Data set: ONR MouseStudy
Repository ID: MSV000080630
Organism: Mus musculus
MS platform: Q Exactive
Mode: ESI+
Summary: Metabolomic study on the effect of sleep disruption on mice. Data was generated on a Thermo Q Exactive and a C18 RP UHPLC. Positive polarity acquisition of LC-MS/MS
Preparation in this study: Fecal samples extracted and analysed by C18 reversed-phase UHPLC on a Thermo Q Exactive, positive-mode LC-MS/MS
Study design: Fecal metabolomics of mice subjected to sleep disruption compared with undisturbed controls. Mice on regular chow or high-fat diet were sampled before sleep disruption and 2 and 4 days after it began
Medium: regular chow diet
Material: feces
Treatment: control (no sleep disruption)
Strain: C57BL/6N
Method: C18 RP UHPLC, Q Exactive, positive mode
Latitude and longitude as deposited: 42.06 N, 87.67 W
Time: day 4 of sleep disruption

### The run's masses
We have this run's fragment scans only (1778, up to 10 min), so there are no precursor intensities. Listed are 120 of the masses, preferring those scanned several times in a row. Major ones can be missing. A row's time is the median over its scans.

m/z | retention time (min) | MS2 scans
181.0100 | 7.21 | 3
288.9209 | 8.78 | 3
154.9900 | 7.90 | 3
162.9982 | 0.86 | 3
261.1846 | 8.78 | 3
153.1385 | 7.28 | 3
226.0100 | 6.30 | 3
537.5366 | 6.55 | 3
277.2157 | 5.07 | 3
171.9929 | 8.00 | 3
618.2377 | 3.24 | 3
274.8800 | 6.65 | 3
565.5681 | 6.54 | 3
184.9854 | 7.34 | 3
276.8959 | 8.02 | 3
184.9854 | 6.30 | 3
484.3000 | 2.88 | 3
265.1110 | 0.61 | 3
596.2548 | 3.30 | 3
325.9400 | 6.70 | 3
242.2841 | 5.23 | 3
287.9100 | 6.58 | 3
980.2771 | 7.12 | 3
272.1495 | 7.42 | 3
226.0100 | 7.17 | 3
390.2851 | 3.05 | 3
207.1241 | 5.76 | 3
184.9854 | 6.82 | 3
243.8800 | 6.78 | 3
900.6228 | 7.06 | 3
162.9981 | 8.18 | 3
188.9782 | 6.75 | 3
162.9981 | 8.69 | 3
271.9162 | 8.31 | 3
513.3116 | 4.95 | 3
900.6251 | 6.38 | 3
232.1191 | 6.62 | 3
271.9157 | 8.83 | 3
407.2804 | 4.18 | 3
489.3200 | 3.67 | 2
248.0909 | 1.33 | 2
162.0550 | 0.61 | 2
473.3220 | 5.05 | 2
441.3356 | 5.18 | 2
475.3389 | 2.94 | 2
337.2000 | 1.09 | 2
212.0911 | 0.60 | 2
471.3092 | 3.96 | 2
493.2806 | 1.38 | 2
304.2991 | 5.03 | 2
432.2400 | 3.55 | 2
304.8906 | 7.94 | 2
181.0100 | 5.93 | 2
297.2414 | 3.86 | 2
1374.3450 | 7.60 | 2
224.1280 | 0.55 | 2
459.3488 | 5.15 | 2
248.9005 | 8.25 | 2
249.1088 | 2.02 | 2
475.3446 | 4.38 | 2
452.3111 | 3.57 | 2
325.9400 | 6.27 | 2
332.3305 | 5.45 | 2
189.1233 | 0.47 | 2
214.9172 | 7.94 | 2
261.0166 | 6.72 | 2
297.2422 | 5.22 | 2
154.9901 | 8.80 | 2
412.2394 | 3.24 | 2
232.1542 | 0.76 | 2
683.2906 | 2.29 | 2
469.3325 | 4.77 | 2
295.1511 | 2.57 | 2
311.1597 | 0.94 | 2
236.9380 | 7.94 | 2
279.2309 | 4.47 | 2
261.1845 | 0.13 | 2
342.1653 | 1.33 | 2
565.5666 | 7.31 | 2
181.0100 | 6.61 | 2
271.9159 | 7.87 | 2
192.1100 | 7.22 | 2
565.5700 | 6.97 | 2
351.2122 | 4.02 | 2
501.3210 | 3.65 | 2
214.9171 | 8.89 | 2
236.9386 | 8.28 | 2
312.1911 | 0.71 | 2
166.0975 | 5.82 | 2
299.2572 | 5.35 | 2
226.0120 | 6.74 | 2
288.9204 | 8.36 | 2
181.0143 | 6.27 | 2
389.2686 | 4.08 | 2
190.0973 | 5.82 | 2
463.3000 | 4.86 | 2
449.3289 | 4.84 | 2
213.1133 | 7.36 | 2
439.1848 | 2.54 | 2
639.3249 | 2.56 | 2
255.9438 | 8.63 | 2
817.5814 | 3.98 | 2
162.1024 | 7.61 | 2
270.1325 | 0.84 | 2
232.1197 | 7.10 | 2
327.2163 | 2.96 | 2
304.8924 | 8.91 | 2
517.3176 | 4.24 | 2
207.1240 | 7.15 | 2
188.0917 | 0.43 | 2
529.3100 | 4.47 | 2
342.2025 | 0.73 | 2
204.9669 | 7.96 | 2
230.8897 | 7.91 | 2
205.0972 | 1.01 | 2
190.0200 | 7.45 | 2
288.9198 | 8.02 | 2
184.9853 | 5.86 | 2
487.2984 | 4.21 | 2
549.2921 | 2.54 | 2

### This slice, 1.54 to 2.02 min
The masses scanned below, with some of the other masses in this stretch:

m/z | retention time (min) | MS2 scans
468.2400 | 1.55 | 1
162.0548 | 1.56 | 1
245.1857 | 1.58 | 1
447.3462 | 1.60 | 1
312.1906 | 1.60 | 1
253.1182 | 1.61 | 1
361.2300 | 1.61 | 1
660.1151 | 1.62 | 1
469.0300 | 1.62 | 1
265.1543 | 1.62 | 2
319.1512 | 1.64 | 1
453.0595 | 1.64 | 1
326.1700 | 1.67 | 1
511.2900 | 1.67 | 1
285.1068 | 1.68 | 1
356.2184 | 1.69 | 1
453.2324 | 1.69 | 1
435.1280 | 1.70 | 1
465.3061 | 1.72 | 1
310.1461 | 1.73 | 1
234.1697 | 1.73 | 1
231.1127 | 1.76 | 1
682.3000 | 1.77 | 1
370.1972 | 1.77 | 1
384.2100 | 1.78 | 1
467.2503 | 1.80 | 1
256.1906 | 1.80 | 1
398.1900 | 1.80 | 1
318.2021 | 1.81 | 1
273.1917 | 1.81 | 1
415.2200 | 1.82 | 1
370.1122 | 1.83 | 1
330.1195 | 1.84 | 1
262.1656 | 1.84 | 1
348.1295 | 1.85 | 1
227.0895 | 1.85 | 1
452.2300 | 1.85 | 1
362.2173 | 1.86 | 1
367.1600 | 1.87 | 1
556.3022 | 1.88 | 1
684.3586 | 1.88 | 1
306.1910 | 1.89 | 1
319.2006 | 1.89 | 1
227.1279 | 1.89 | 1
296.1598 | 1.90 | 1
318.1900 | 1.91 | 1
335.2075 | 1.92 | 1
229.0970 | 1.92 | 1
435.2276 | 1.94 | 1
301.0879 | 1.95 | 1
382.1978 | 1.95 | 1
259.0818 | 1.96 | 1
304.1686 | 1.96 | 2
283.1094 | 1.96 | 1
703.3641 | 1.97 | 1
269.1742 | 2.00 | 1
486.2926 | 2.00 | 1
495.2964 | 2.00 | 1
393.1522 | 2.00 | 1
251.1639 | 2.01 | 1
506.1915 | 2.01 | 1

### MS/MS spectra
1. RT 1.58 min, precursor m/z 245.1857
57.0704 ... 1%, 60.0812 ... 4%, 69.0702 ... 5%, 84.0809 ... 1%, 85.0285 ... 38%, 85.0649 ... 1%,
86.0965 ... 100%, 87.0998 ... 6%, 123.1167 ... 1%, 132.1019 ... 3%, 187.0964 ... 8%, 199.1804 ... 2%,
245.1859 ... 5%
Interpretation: [M+H]+ of C12H24N2O3; a weak lead is Leucylleucine, CC(C)CC(N)C(=O)NC(CC(C)C)C(=O)O or something close to it. Class: Carboxylic acids and derivatives.
Peaks:
m/z 60.0812 C3H10N+
m/z 69.0702 C5H9+
m/z 85.0285 C4H5O2+
m/z 86.0965 C5H12N+
m/z 245.1859 precursor

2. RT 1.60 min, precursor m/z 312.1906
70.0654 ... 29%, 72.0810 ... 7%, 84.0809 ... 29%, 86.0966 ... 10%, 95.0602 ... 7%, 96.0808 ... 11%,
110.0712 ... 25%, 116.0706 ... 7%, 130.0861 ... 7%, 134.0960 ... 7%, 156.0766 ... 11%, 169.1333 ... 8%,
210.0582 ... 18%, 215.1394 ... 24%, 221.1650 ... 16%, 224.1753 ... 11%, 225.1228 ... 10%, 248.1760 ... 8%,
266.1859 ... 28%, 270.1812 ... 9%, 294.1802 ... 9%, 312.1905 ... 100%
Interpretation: Ion C15H26N3O4+, likely [M+H]+ of C15H25N3O4; structure open. This scan alone may not settle the call.
Peaks:
m/z 70.0654 C4H8N+
m/z 72.0810 C4H10N+
m/z 84.0809 C5H10N+
m/z 86.0966 C5H12N+
m/z 95.0602 C5H7N2+
m/z 96.0808 C6H10N+
m/z 110.0712 C5H8N3+
m/z 116.0706 C5H10NO2+
m/z 130.0861 C6H12NO2+
m/z 134.0960 C9H12N+
m/z 156.0766 C6H10N3O2+
m/z 169.1333 C9H17N2O+
m/z 215.1394 C10H19N2O3+
m/z 221.1650 C13H21N2O+
m/z 224.1753 C12H22N3O+
m/z 225.1228 C11H17N2O3+
m/z 248.1760 C14H22N3O+
m/z 266.1859 C14H24N3O2+
m/z 270.1812 C13H24N3O3+
m/z 294.1802 C15H24N3O3+
m/z 312.1905 precursor
Candidates for C15H25N3O4 [M+H]+, with the chance of each:
CCCCCC1OC(O)CC1n1cnc(CC(N)C(=O)O)c1 (14%)
none of these (86%)

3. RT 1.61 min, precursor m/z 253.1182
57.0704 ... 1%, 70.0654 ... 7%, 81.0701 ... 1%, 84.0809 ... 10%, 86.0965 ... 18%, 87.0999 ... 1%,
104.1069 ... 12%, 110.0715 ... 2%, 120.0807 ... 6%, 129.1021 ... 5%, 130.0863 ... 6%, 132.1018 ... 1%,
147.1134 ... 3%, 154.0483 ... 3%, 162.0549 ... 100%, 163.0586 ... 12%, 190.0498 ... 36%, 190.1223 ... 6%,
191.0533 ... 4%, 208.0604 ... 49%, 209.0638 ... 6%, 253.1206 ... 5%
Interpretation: Ion C12H17N2O4+, likely [M+NH4]+ of C12H13NO4; structure open.
Peaks:
m/z 70.0654 C4H8N+
m/z 84.0809 C5H10N+
m/z 86.0965 C5H12N+
m/z 120.0807 C8H10N+
m/z 129.1021 C6H13N2O+
m/z 130.0863 C6H12NO2+
m/z 162.0549 C9H8NO2+
m/z 190.0498 C10H8NO3+
m/z 208.0604 C10H10NO4+
m/z 253.1206 precursor

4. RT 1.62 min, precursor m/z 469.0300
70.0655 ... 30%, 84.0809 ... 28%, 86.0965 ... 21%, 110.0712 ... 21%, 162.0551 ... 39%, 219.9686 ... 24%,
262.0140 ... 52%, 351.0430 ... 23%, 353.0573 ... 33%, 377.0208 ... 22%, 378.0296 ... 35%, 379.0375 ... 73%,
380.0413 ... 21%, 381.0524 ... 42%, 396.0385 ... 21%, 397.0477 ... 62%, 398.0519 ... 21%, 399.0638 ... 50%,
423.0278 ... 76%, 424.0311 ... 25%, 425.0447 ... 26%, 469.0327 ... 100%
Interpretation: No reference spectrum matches. Tentative formulas, best first: C19H12F3N2O7S+, score 0.17. Fragments with one fitting formula: 86.0965 C5H12N+, 84.0809 C5H10N+, 70.0655 C4H8N+. Often a marker: 86.0965 (leucine or isoleucine immonium), 84.0809 (lysine or pipecolate immonium), 70.0655 (proline immonium); isomers are possible.

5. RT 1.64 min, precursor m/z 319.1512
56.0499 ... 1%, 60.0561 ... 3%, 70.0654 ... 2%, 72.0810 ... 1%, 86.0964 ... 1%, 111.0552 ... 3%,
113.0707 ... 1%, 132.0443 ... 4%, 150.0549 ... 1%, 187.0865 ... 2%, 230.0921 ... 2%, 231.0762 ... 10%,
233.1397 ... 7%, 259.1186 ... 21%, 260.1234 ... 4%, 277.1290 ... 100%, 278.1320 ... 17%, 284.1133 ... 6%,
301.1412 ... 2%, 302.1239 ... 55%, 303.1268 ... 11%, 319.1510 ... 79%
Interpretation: Tentative composition C14H19N6O3+.
Peaks:
m/z 231.0762 C12H11N2O3+
m/z 233.1397 C12H17N4O+
m/z 259.1186 C13H15N4O2+
m/z 277.1290 C13H17N4O3+
m/z 284.1133 C14H14N5O2+
m/z 302.1239 C14H16N5O3+
m/z 319.1510 precursor

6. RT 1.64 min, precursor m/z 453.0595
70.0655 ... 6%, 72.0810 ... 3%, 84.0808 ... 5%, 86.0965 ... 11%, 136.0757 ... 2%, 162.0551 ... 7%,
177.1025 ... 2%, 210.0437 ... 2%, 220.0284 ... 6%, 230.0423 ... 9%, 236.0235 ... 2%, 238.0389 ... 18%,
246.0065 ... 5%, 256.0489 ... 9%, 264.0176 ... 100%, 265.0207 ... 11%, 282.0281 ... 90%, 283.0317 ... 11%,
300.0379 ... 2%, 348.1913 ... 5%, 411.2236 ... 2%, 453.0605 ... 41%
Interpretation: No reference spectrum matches. Tentative formulas, best first: C18H17N2O10S+, score 0.21. Fragments with one fitting formula: 86.0965 C5H12N+, 70.0655 C4H8N+.

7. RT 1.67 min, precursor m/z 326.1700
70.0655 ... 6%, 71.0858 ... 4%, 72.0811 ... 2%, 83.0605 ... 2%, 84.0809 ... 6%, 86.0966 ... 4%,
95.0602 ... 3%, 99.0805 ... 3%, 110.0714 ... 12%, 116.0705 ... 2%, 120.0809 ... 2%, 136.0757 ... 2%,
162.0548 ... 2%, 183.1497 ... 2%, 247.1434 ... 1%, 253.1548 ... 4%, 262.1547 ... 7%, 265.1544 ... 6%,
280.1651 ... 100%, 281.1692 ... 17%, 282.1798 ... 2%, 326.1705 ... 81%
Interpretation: Ion C15H24N3O5+, likely [M+H]+ of C15H23N3O5; structure open. Class: Carboxylic acids and derivatives.
Peaks:
m/z 70.0655 C4H8N+
m/z 84.0809 C5H10N+
m/z 110.0714 C5H8N3+
m/z 262.1547 C14H20N3O2+
m/z 265.1544 C14H21N2O3+
m/z 280.1651 C14H22N3O3+
m/z 326.1705 precursor
Candidates for C15H23N3O5 [M+H]+, with the chance of each:
O=C(O)CCCCCCCC(=O)NC(Cc1cnc[nH]1)C(=O)O (in silico) (20%)
none of these (80%)

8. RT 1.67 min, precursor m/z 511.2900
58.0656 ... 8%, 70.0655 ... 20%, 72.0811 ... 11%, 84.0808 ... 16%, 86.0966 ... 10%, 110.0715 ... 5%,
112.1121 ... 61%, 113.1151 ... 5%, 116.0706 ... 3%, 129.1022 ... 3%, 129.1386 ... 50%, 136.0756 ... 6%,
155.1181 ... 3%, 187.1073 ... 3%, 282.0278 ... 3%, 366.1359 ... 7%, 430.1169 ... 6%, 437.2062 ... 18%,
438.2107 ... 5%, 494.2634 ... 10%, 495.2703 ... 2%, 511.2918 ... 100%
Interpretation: Tentative composition C28H39N4O5+.
Peaks:
m/z 58.0656 C3H8N+
m/z 70.0655 C4H8N+
m/z 72.0811 C4H10N+
m/z 84.0808 C5H10N+
m/z 86.0966 C5H12N+
m/z 110.0715 C5H8N3+
m/z 112.1121 C7H14N+
m/z 116.0706 C5H10NO2+
m/z 129.1022 C6H13N2O+
m/z 129.1386 C7H17N2+
m/z 136.0756 C8H10NO+
m/z 155.1181 C8H15N2O+
m/z 187.1073 C8H15N2O3+
m/z 366.1359 C21H20NO5+
m/z 437.2062 C25H29N2O5+
m/z 494.2634 C28H36N3O5+
m/z 511.2918 precursor

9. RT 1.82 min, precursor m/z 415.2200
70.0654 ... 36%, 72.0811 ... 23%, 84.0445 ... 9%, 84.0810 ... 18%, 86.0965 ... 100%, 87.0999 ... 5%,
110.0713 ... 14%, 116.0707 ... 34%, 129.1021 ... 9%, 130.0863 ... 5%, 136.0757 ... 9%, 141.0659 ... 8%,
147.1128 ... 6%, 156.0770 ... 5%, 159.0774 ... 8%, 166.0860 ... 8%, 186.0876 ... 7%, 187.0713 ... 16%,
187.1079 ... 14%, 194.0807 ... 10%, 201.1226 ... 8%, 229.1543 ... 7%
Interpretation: Ion C18H31N4O7+, likely [M+H]+ of C18H30N4O7; structure open.
Peaks:
m/z 70.0654 C4H8N+
m/z 72.0811 C4H10N+
m/z 84.0445 C4H6NO+
m/z 84.0810 C5H10N+
m/z 86.0965 C5H12N+
m/z 110.0713 C5H8N3+
m/z 116.0707 C5H10NO2+
m/z 129.1021 C6H13N2O+
m/z 130.0863 C6H12NO2+
m/z 136.0757 C8H10NO+
m/z 141.0659 C6H9N2O2+
m/z 147.1128 C6H15N2O2+
m/z 156.0770 C6H10N3O2+
m/z 159.0774 C6H11N2O3+
m/z 166.0860 C9H12NO2+
m/z 186.0876 C7H12N3O3+
m/z 187.0713 C7H11N2O4+
m/z 187.1079 C8H15N2O3+
m/z 194.0807 C10H12NO3+
m/z 201.1226 C9H17N2O3+
m/z 229.1543 C11H21N2O3+

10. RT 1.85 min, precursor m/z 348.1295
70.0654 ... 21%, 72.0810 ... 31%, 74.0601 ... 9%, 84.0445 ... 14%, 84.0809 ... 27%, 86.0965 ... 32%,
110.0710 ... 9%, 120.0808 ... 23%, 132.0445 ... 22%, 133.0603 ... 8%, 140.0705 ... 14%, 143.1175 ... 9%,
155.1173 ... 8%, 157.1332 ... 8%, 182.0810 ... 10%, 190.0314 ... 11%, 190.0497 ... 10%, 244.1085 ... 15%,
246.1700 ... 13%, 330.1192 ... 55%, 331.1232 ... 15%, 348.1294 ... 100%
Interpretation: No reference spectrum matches. No confident formula. Losses from the precursor: H2O to 330.1192. Fragments with one fitting formula: 120.0808 C8H10N+, 86.0965 C5H12N+, 84.0809 C5H10N+, 84.0445 C4H6NO+, 74.0601 C3H8NO+, 72.0810 C4H10N+, 70.0654 C4H8N+. Often a marker: 120.0808 (phenylalanine immonium), 86.0965 (leucine or isoleucine immonium), 84.0809 (lysine or pipecolate immonium); isomers are possible.

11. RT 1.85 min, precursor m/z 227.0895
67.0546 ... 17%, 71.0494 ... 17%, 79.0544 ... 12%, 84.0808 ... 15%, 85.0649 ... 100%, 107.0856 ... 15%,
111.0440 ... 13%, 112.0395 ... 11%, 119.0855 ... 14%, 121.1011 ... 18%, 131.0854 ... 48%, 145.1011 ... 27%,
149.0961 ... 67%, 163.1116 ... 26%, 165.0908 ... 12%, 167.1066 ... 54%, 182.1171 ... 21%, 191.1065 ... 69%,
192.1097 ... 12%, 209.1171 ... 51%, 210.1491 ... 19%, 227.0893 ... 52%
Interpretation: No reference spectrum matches. No confident formula. Fragments with one fitting formula: 119.0855 C9H11+, 107.0856 C8H11+, 84.0808 C5H10N+, 67.0546 C5H7+.

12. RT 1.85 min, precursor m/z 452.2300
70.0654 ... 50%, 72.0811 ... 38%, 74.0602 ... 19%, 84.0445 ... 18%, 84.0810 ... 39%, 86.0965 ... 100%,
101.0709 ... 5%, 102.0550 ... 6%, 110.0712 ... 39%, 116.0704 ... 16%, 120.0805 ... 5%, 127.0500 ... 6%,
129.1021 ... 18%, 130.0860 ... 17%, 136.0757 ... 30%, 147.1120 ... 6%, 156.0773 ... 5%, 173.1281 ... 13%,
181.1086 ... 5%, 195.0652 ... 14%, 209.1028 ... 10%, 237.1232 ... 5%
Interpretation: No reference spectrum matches. No confident formula. Fragments with one fitting formula: 147.1120 C6H15N2O2+, 127.0500 C5H7N2O2+, 120.0805 C8H10N+, 116.0704 C5H10NO2+, 102.0550 C4H8NO2+, 101.0709 C4H9N2O+, 86.0965 C5H12N+, 84.0810 C5H10N+, 84.0445 C4H6NO+, 74.0602 C3H8NO+, 72.0811 C4H10N+, 70.0654 C4H8N+. Often a marker: 86.0965 (leucine or isoleucine immonium), 84.0810 (lysine or pipecolate immonium), 84.0445 (glutamate or glutamine fragment); isomers are possible.

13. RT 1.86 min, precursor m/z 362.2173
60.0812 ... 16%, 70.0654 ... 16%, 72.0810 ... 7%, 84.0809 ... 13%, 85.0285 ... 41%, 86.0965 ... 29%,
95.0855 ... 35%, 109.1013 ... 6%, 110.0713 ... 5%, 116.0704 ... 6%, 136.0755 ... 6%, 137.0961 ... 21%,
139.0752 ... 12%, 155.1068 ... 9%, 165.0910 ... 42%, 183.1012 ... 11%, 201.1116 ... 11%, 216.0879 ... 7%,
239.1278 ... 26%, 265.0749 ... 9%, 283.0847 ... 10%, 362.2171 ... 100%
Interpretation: Probably CAR 10:1;O3, C17H31NO7, as [M+H]+.
Peaks:
m/z 60.0812 C3H10N+
m/z 70.0654 C4H8N+
m/z 72.0810 C4H10N+
m/z 84.0809 C5H10N+
m/z 85.0285 C4H5O2+
m/z 86.0965 C5H12N+
m/z 95.0855 C7H11+
m/z 109.1013 C8H13+
m/z 116.0704 C5H10NO2+
m/z 136.0755 C8H10NO+
m/z 137.0961 C9H13O+
m/z 139.0752 C8H11O2+
m/z 155.1068 C9H15O2+
m/z 165.0910 C10H13O2+
m/z 183.1012 C10H15O3+
m/z 201.1116 C10H17O4+
m/z 216.0879 C9H14NO5+
m/z 362.2171 precursor

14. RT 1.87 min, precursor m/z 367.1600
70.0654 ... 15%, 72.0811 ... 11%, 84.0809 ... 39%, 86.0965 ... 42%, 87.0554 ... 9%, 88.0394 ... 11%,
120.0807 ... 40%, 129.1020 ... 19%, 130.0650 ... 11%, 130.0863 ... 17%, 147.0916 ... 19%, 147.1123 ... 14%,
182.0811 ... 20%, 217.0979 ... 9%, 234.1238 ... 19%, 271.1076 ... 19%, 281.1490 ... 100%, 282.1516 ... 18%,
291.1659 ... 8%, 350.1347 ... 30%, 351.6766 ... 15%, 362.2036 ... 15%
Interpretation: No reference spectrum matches. Tentative formulas, best first: C16H23N4O6+, score 0.49. Losses from the precursor: NH3 to 350.1347. Fragments with one fitting formula: 147.1123 C6H15N2O2+, 147.0916 C9H11N2+, 130.0650 C9H8N+, 120.0807 C8H10N+, 88.0394 C3H6NO2+, 87.0554 C3H7N2O+, 86.0965 C5H12N+, 84.0809 C5H10N+, 72.0811 C4H10N+, 70.0654 C4H8N+. Often a marker: 120.0807 (phenylalanine immonium), 86.0965 (leucine or isoleucine immonium), 84.0809 (lysine or pipecolate immonium); isomers are possible.

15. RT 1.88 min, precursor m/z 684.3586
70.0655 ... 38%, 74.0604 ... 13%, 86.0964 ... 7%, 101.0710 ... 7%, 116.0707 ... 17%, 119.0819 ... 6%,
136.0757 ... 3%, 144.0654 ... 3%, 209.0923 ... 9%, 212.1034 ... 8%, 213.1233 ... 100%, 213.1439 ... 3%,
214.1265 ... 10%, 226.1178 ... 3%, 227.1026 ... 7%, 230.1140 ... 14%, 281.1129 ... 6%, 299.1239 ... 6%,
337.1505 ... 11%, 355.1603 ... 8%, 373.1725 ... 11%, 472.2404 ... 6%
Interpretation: Tentative composition C30H50N7O11+. This scan alone may not settle the call.
Peaks:
m/z 70.0655 C4H8N+
m/z 74.0604 C3H8NO+
m/z 86.0964 C5H12N+
m/z 101.0710 C4H9N2O+
m/z 116.0707 C5H10NO2+
m/z 119.0819 C4H11N2O2+
m/z 209.0923 C10H13N2O3+
m/z 212.1034 C9H14N3O3+
m/z 213.1233 C10H17N2O3+
m/z 472.2404 C20H34N5O8+

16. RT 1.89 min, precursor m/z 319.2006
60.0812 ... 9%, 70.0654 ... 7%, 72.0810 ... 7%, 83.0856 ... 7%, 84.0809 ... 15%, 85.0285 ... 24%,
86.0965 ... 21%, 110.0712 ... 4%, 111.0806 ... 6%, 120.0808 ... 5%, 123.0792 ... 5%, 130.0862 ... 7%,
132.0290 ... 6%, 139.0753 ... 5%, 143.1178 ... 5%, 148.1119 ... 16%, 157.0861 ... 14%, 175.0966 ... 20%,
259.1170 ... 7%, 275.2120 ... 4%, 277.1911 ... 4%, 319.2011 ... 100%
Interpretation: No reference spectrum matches. No confident formula. Losses from the precursor: C2H2O to 277.1911, CO2 to 275.2120. Fragments with one fitting formula: 148.1119 C10H14N+, 120.0808 C8H10N+, 86.0965 C5H12N+, 85.0285 C4H5O2+, 84.0809 C5H10N+, 83.0856 C6H11+, 72.0810 C4H10N+, 70.0654 C4H8N+, 60.0812 C3H10N+. Often a marker: 120.0808 (phenylalanine immonium), 86.0965 (leucine or isoleucine immonium), 85.0285 (the acylcarnitine marker); isomers are possible.

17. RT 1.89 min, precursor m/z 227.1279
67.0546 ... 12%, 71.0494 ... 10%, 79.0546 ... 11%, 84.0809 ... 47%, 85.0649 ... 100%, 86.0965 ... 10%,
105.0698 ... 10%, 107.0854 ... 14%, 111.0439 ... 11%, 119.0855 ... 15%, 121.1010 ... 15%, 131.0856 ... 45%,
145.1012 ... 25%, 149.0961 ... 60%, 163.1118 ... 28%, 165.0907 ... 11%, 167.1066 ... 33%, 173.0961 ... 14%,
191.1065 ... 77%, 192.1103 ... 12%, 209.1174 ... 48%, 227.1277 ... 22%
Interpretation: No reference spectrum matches. No confident formula. Losses from the precursor: H2O to 209.1174, 2 H2O to 191.1065, C2H4O2 to 167.1066, CH2O2 + H2O to 163.1118. Fragments with one fitting formula: 119.0855 C9H11+, 107.0854 C8H11+, 105.0698 C8H9+, 86.0965 C5H12N+, 84.0809 C5H10N+, 79.0546 C6H7+, 67.0546 C5H7+. Often a marker: 84.0809 (lysine or pipecolate immonium); isomers are possible.

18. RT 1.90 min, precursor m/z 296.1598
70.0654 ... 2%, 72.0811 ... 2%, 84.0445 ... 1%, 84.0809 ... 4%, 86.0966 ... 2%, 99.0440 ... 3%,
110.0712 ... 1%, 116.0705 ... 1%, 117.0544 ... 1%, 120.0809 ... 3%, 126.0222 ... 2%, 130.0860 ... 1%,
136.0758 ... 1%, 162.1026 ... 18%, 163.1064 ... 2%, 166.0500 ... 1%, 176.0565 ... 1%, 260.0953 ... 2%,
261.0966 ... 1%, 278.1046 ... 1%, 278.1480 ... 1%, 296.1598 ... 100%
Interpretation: Tentative composition C14H22N3O4+. This scan alone may not settle the call.
Peaks:
m/z 70.0654 C4H8N+
m/z 72.0811 C4H10N+
m/z 84.0445 C4H6NO+
m/z 84.0809 C5H10N+
m/z 86.0966 C5H12N+
m/z 99.0440 C5H7O2+
m/z 110.0712 C5H8N3+
m/z 117.0544 C5H9O3+
m/z 120.0809 C8H10N+
m/z 130.0860 C6H12NO2+
m/z 136.0758 C8H10NO+
m/z 162.1026 C9H12N3+
m/z 166.0500 C8H8NO3+
m/z 278.1480 C14H20N3O3+
m/z 296.1598 precursor

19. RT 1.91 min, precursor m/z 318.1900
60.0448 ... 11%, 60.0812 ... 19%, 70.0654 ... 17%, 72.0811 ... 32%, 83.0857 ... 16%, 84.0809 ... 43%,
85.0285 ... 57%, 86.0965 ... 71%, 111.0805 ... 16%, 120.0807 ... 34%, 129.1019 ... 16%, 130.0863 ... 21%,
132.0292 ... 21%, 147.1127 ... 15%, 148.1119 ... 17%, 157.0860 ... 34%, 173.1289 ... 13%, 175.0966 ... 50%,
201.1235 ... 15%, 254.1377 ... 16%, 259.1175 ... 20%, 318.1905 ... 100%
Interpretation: Tentative composition C15H28NO6+. This spectrum alone may not be enough to confirm it.
Peaks:
m/z 60.0448 C2H6NO+
m/z 60.0812 C3H10N+
m/z 70.0654 C4H8N+
m/z 72.0811 C4H10N+
m/z 83.0857 C6H11+
m/z 84.0809 C5H10N+
m/z 85.0285 C4H5O2+
m/z 86.0965 C5H12N+
m/z 111.0805 C7H11O+
m/z 120.0807 C8H10N+
m/z 130.0863 C6H12NO2+
m/z 132.0292 C4H6NO4+
m/z 148.1119 C10H14N+
m/z 157.0860 C8H13O3+
m/z 175.0966 C8H15O4+
m/z 254.1377 C13H20NO4+
m/z 259.1175 C12H19O6+
m/z 318.1905 precursor

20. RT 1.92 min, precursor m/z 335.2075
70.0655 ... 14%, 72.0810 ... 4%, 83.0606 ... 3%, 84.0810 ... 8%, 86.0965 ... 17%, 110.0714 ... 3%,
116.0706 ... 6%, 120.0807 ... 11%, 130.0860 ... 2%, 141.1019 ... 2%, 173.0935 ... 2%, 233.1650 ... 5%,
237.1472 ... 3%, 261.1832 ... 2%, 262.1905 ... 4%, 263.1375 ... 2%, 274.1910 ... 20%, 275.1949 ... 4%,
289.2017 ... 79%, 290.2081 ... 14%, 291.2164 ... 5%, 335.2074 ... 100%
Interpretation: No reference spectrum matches. Tentative formulas, best first: C17H27N4O3+, score 0.64. The first would be C17H26N4O3 as [M+H]+. Under C17H27N4O3+: peaks explained: 291.2164 C16H27N4O+, 289.2017 C16H25N4O+, 274.1910 C16H24N3O+, 262.1905 C15H24N3O+, 233.1650 C14H21N2O+, 120.0807 C8H10N+, 116.0706 C5H10NO2+, 86.0965 C5H12N+, 84.0810 C5H10N+, 72.0810 C4H10N+, 70.0655 C4H8N+. Losses from the precursor: CH2O2 to 289.2017.

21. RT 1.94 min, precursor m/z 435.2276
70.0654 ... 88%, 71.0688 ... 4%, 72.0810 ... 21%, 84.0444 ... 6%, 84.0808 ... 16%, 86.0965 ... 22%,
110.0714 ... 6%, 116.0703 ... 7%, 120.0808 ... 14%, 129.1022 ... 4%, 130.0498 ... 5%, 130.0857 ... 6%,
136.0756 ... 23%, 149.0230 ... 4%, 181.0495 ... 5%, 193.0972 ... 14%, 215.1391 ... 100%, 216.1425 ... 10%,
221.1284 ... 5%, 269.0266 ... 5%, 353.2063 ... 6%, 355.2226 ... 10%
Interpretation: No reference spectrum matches. No confident formula. Fragments with one fitting formula: 120.0808 C8H10N+, 116.0703 C5H10NO2+, 86.0965 C5H12N+, 84.0808 C5H10N+, 84.0444 C4H6NO+, 72.0810 C4H10N+, 70.0654 C4H8N+. Often a marker: 86.0965 (leucine or isoleucine immonium), 84.0808 (lysine or pipecolate immonium), 70.0654 (proline immonium); isomers are possible.

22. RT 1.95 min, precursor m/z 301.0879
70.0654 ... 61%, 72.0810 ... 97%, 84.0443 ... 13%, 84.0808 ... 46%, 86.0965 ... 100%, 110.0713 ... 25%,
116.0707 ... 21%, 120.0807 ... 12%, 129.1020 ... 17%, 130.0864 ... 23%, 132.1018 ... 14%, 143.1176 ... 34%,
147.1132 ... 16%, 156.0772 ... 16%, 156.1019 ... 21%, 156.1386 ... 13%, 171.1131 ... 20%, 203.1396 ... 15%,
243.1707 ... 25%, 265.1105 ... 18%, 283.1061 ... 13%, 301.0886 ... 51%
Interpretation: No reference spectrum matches. No confident formula. Losses from the precursor: HCl to 265.1105. Fragments with one fitting formula: 86.0965 C5H12N+, 84.0808 C5H10N+, 84.0443 C4H6NO+, 72.0810 C4H10N+, 70.0654 C4H8N+. Often a marker: 86.0965 (leucine or isoleucine immonium), 84.0808 (lysine or pipecolate immonium), 70.0654 (proline immonium); isomers are possible.

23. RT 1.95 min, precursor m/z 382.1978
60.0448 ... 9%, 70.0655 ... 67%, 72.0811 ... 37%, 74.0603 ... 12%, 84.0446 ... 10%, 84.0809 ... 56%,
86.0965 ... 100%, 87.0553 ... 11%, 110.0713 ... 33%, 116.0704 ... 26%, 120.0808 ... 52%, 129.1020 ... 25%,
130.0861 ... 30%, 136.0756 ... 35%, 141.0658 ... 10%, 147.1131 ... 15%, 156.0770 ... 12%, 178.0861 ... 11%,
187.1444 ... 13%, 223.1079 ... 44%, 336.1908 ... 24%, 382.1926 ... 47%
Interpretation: Ion C18H28N3O6+, likely [M+H]+ of C18H27N3O6; structure open. This scan alone may not settle the call.
Peaks:
m/z 60.0448 C2H6NO+
m/z 70.0655 C4H8N+
m/z 72.0811 C4H10N+
m/z 74.0603 C3H8NO+
m/z 84.0446 C4H6NO+
m/z 84.0809 C5H10N+
m/z 86.0965 C5H12N+
m/z 87.0553 C3H7N2O+
m/z 110.0713 C5H8N3+
m/z 116.0704 C5H10NO2+
m/z 120.0808 C8H10N+
m/z 129.1020 C6H13N2O+
m/z 130.0861 C6H12NO2+
m/z 136.0756 C8H10NO+
m/z 141.0658 C6H9N2O2+
m/z 147.1131 C6H15N2O2+
m/z 156.0770 C6H10N3O2+
m/z 178.0861 C10H12NO2+
m/z 187.1444 C9H19N2O2+
m/z 223.1079 C11H15N2O3+
m/z 336.1908 C17H26N3O4+

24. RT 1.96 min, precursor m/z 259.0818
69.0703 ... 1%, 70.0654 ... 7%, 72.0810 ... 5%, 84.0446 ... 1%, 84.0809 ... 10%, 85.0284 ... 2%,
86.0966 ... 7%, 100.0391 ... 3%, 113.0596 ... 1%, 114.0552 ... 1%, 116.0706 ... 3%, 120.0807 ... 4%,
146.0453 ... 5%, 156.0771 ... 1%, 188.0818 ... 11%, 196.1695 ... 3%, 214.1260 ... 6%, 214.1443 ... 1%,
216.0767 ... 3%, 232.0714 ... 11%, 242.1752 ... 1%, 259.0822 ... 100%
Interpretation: Tentative composition C12H11N4O3+. This scan alone may not settle the call.

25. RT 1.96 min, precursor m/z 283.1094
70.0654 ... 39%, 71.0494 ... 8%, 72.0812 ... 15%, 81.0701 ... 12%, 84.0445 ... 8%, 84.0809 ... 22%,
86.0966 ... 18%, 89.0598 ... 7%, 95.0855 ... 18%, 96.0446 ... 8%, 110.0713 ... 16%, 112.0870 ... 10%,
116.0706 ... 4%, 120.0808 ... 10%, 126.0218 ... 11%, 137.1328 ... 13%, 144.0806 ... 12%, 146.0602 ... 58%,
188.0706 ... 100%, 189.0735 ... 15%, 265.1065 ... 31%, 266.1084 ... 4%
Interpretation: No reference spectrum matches. Tentative formulas, best first: C13H19N2O3S+, score 0.11. Fragments with one fitting formula: 144.0806 C10H10N+, 137.1328 C10H17+, 120.0808 C8H10N+, 95.0855 C7H11+, 89.0598 C4H9O2+, 86.0966 C5H12N+, 84.0809 C5H10N+, 84.0445 C4H6NO+, 81.0701 C6H9+, 72.0812 C4H10N+, 70.0654 C4H8N+. Often a marker: 86.0966 (leucine or isoleucine immonium), 84.0809 (lysine or pipecolate immonium), 70.0654 (proline immonium); isomers are possible.

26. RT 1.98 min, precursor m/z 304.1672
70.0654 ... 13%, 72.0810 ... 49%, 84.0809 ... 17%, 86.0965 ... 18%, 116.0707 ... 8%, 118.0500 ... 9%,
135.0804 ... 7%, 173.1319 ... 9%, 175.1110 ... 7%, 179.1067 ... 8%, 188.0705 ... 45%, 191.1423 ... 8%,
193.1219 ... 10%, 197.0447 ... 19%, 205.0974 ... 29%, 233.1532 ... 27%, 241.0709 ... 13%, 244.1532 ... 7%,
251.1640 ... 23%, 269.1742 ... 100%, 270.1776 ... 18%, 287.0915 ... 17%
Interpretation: [M+H]+ of C16H21N3O3; probably Val-trp, CC(C)C(N)C(=O)NC(Cc1c[nH]c2ccccc12)C(=O)O or a near isomer. Class: Carboxylic acids and derivatives.
Peaks:
m/z 70.0654 C4H8N+
m/z 72.0810 C4H10N+
m/z 84.0809 C5H10N+
m/z 86.0965 C5H12N+
m/z 116.0707 C5H10NO2+
m/z 118.0500 C4H8NO3+
m/z 135.0804 C9H11O+
m/z 173.1319 C13H17+
m/z 175.1110 C12H15O+
m/z 179.1067 C11H15O2+
m/z 188.0705 C11H10NO2+
m/z 191.1423 C13H19O+
m/z 193.1219 C12H17O2+
m/z 205.0974 C11H13N2O2+
m/z 233.1532 C15H21O2+
m/z 251.1640 C13H21N3O2+•

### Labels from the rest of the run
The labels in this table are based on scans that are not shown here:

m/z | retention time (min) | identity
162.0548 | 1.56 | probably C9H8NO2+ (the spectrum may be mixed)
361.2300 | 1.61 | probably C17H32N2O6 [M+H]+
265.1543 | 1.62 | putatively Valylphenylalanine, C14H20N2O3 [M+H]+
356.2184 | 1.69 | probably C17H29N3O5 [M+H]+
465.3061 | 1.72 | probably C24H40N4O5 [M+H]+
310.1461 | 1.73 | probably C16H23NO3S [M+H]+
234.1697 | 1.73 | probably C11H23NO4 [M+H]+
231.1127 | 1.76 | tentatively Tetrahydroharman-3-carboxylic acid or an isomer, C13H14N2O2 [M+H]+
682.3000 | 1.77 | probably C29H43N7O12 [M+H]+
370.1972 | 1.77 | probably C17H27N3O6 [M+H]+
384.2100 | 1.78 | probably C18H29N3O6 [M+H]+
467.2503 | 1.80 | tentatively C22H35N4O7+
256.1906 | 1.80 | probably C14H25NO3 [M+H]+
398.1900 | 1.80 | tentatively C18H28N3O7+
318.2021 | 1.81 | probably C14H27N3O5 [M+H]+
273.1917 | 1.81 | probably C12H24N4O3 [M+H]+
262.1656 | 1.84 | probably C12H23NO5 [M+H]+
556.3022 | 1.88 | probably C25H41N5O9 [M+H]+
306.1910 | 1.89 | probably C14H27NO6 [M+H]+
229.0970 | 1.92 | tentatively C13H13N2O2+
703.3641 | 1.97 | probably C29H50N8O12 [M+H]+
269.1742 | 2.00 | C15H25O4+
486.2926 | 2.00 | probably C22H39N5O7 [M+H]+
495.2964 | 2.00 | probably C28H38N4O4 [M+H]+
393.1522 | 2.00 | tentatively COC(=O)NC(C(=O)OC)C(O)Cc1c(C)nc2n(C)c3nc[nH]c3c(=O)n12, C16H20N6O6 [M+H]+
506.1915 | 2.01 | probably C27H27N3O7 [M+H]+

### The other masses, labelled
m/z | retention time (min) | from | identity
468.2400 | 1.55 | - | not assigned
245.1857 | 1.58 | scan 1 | tentatively Leucylleucine or an isomer, C12H24N2O3 [M+H]+
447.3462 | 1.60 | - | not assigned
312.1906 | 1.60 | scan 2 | probably C15H25N3O4 [M+H]+
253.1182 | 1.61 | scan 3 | probably C12H13NO4 [M+NH4]+
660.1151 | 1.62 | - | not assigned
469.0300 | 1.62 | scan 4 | not assigned
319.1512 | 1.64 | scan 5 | tentatively C14H19N6O3+
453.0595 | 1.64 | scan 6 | not assigned
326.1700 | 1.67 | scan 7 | probably C15H23N3O5 [M+H]+
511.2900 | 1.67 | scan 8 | tentatively C28H39N4O5+
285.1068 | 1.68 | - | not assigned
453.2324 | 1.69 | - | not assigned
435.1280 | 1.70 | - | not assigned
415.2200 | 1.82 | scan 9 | probably C18H30N4O7 [M+H]+
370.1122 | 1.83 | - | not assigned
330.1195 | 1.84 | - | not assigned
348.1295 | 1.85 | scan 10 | not assigned
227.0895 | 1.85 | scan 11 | not assigned
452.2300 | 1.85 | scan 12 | not assigned
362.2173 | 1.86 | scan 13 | likely CAR 10:1;O3, C17H31NO7 [M+H]+
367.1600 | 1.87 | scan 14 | not assigned
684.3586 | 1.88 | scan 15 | tentatively C30H50N7O11+
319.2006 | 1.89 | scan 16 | not assigned
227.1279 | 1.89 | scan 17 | not assigned
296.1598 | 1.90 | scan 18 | tentatively C14H22N3O4+
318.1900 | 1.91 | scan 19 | tentatively C15H28NO6+
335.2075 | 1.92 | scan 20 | not assigned
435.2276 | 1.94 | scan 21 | not assigned
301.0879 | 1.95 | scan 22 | not assigned
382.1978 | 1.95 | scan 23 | probably C18H27N3O6 [M+H]+
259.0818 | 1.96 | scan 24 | tentatively C12H11N4O3+
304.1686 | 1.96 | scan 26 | likely Val-trp or an isomer, C16H21N3O3 [M+H]+
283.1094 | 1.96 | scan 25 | not assigned
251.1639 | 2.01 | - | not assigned